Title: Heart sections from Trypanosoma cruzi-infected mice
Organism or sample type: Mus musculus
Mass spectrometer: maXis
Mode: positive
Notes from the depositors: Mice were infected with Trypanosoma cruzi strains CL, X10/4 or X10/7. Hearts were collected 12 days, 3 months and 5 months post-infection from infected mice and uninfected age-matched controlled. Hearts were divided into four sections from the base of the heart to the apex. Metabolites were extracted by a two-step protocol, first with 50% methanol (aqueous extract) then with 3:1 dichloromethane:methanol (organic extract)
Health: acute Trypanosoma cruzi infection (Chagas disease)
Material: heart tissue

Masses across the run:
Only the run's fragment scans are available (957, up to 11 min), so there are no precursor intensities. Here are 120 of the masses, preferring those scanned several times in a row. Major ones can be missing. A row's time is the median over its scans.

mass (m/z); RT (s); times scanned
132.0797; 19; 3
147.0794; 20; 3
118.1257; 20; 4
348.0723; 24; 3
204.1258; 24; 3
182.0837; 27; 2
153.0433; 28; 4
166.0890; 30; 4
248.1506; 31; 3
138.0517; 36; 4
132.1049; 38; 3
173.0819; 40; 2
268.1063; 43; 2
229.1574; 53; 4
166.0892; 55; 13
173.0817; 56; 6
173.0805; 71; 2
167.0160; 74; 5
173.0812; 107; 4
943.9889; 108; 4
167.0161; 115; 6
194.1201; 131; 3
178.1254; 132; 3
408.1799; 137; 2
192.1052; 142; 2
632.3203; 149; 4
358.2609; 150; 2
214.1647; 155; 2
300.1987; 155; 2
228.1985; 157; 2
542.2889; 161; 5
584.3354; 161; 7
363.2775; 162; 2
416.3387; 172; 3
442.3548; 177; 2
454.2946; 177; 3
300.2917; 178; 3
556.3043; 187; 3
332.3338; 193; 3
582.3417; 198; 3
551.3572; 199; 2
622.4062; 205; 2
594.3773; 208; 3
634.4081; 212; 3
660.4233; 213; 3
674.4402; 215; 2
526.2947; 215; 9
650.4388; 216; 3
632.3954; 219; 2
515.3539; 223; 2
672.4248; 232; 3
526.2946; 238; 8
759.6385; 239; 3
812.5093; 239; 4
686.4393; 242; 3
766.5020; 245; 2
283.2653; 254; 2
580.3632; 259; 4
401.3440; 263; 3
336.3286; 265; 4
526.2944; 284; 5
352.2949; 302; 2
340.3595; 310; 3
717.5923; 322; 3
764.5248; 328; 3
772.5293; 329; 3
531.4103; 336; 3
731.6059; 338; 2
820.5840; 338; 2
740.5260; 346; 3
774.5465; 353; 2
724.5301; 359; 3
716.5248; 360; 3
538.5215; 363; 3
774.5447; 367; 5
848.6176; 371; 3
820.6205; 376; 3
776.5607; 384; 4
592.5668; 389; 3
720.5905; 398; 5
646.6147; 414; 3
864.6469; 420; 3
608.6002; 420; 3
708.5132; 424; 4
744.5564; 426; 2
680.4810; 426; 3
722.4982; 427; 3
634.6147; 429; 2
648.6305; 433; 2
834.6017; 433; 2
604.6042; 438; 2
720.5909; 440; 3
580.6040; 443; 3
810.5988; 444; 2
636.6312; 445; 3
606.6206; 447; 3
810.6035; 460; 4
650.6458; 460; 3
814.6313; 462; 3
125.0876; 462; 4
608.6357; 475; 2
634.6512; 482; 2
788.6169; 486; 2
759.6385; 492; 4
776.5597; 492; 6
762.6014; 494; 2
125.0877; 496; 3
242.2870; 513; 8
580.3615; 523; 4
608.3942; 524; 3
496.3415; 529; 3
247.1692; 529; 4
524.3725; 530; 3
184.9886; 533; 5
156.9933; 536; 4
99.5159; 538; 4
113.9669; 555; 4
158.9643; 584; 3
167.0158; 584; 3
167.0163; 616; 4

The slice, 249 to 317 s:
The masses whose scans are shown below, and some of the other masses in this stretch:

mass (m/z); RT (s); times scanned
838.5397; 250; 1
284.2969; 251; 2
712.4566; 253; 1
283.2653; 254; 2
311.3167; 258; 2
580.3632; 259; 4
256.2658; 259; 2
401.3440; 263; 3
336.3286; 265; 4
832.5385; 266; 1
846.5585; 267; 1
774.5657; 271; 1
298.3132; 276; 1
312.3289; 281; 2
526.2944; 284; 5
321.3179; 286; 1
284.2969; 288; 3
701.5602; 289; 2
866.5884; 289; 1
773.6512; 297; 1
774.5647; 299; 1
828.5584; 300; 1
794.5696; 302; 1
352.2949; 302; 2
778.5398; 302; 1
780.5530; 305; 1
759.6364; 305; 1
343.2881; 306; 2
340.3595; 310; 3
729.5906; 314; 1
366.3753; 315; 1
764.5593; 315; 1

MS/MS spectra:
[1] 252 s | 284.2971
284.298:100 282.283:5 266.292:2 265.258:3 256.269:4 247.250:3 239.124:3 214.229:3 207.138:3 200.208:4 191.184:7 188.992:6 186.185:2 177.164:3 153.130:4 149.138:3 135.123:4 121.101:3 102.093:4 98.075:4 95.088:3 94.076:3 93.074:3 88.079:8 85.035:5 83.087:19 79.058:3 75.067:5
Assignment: Peaks explained: 186.185 C11H24NO+, 121.101 C9H13+, 102.093 C5H12NO+, 83.087 C6H11+. Tentative composition C18H38NO+.

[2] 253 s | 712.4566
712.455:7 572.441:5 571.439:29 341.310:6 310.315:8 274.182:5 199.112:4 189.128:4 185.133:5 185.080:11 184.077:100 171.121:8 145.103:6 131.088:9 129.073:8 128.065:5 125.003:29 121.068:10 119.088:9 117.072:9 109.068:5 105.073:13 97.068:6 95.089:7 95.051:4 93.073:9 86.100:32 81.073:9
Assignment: Tentative composition C38H67NO9P+. Confidence 0.56.

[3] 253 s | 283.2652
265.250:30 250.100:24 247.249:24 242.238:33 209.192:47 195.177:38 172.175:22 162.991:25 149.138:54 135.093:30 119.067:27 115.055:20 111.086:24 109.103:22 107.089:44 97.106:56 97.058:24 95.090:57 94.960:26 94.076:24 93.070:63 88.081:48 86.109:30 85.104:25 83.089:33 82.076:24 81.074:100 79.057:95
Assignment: Peaks explained: 265.250 C18H33O+, 209.192 C14H25O+, 93.070 C7H9+. Tentative composition C18H35O2+. Some main peaks are unassigned, so the spectrum may be mixed.

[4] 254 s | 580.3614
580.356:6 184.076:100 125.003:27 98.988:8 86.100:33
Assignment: Likely formula C28H54NO9P ([M+H]+, ion C28H55NO9P+). Confidence 0.93.

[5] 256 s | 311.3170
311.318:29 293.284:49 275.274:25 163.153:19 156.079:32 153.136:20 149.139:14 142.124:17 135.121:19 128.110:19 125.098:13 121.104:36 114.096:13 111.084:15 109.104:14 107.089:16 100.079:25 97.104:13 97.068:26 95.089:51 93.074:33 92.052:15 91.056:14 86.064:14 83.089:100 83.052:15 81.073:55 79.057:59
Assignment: Unassigned.

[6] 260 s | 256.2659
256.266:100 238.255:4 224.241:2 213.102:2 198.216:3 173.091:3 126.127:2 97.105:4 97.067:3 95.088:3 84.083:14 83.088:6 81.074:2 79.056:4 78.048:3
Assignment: Ion formula C16H34NO+; adduct and structure open. This scan alone may not settle the call.

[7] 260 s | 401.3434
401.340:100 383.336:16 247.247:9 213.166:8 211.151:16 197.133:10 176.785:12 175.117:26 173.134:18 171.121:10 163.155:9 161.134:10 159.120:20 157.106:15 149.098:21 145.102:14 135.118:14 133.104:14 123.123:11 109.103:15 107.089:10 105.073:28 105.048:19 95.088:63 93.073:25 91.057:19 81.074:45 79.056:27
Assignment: Ion formula C27H45O2+; adduct and structure open. This scan alone may not settle the call. Some main peaks are unassigned, so the spectrum may be mixed.

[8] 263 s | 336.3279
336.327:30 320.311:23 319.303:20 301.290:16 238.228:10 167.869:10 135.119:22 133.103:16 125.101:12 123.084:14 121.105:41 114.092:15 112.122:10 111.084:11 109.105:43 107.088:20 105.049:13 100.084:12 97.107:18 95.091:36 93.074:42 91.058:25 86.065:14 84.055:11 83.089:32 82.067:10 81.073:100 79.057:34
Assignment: Peaks explained: 319.303 C22H39O+, 301.290 C22H37+, 133.103 C10H13+. Tentative composition C22H42NO+. Some main peaks are unassigned, so the spectrum may be mixed.

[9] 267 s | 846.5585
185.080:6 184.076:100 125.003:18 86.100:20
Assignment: A weak lead: PC 40:7;O2, C48H82NO10P, [M+H-H2O]+. Confidence 0.67.

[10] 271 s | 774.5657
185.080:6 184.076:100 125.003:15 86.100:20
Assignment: Likely formula C42H80NO9P ([M+H]+, ion C42H81NO9P+). Confidence 0.87. Likely class: Glycerophospholipids.

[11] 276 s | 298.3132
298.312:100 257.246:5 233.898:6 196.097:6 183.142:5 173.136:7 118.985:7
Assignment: Tentative composition C19H40NO+. This scan alone may not settle the call.

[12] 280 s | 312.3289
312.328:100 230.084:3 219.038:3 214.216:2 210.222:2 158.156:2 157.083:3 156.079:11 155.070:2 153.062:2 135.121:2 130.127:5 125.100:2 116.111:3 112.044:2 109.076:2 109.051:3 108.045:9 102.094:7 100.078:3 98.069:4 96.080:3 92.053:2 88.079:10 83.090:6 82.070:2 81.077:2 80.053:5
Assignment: Ion formula C20H42NO+; adduct and structure open. This scan alone may not settle the call.

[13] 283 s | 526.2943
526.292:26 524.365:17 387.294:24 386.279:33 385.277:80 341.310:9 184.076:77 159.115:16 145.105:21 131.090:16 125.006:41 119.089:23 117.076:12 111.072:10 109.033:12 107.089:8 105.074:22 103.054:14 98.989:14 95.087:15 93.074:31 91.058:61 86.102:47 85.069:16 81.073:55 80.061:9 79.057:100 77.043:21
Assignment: Ion formula C27H45NO7P+; adduct and structure open. This scan alone may not settle the call. Some main peaks are unassigned, so the spectrum may be mixed.

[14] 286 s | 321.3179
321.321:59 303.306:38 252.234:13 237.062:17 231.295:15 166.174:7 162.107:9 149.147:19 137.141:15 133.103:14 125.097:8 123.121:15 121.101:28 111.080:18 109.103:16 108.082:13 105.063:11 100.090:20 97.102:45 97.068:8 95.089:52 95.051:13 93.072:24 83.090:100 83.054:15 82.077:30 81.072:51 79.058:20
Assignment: Mass differences fit H2O to 303.306. By mass alone: 109.103 C8H13+, 108.082 C7H10N+, 97.102 C7H13+, 95.051 C6H7O+, 93.072 C7H9+.

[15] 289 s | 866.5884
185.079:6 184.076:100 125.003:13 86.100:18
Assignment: A weak lead: PC 40:6;O2, C48H84NO10P, [M+H]+. Confidence 0.70.

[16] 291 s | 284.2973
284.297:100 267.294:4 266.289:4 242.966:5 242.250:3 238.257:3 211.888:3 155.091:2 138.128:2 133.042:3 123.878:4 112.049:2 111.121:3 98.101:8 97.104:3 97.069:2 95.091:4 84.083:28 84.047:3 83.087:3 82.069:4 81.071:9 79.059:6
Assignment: Ion formula C18H38NO+; adduct and structure open. This scan alone may not settle the call.

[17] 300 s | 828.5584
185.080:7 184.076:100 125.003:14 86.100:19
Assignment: Likely the lipid PC 40:9 (C48H78NO8P, [M+H]+). Confidence 0.87.

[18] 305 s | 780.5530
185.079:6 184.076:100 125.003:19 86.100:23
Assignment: Likely formula C44H78NO8P ([M+H]+, ion C44H79NO8P+). This scan alone may not settle the call. Confidence 0.91.

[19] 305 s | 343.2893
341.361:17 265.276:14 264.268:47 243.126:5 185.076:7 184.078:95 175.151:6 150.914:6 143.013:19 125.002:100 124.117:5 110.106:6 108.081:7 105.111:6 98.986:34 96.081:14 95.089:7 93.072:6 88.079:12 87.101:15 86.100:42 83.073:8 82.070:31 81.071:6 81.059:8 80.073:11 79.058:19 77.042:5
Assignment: By mass alone: 96.081 C6H10N+, 81.071 C6H9+.

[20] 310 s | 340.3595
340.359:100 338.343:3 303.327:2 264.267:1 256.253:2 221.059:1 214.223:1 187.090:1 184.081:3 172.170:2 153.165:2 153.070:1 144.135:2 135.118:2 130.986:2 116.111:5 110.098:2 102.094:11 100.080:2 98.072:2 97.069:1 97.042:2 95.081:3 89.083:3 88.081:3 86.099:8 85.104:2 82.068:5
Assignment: Ion formula C22H46NO+; adduct and structure open. This scan alone may not settle the call.

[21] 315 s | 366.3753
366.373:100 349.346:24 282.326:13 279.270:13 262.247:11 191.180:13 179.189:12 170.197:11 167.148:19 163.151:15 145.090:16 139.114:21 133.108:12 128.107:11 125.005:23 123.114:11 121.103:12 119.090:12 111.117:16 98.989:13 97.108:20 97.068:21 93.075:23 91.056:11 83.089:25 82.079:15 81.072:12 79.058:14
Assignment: Fragment formulas: 349.346 C24H45O+, 191.180 C14H23+, 111.117 C8H15+. Tentative composition C24H48NO+. Some main peaks are unassigned, so the spectrum may be mixed.

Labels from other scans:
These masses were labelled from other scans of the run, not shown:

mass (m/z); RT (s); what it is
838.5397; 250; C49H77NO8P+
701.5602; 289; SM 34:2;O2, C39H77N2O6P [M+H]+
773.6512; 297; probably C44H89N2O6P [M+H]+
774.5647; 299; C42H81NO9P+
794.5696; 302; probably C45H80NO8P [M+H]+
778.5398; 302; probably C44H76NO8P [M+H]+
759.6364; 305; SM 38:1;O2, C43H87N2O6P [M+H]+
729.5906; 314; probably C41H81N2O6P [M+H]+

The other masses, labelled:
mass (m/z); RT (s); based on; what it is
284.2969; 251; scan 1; tentatively C18H38NO+
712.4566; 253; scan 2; tentatively C38H67NO9P+
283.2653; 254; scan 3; tentatively C18H35O2+ (the spectrum may be mixed)
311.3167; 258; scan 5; unassigned
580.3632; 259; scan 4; probably C28H54NO9P [M+H]+
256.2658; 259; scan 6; probably C16H34NO+
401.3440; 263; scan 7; probably C27H45O2+ (the spectrum may be mixed)
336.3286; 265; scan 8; tentatively C22H42NO+ (the spectrum may be mixed)
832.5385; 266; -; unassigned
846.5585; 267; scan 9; tentatively PC 40:7;O2, C48H82NO10P [M+H-H2O]+
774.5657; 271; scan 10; probably C42H80NO9P [M+H]+
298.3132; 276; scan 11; tentatively C19H40NO+
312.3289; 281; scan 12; probably C20H42NO+
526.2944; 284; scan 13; probably C27H45NO7P+ (the spectrum may be mixed)
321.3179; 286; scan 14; unassigned
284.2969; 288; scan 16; probably C18H38NO+
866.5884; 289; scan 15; tentatively PC 40:6;O2, C48H84NO10P [M+H]+
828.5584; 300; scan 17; likely PC 40:9, C48H78NO8P [M+H]+
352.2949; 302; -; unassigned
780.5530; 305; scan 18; probably C44H78NO8P [M+H]+
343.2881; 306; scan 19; unassigned
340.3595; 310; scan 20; probably C22H46NO+
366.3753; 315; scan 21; tentatively C24H48NO+ (the spectrum may be mixed)
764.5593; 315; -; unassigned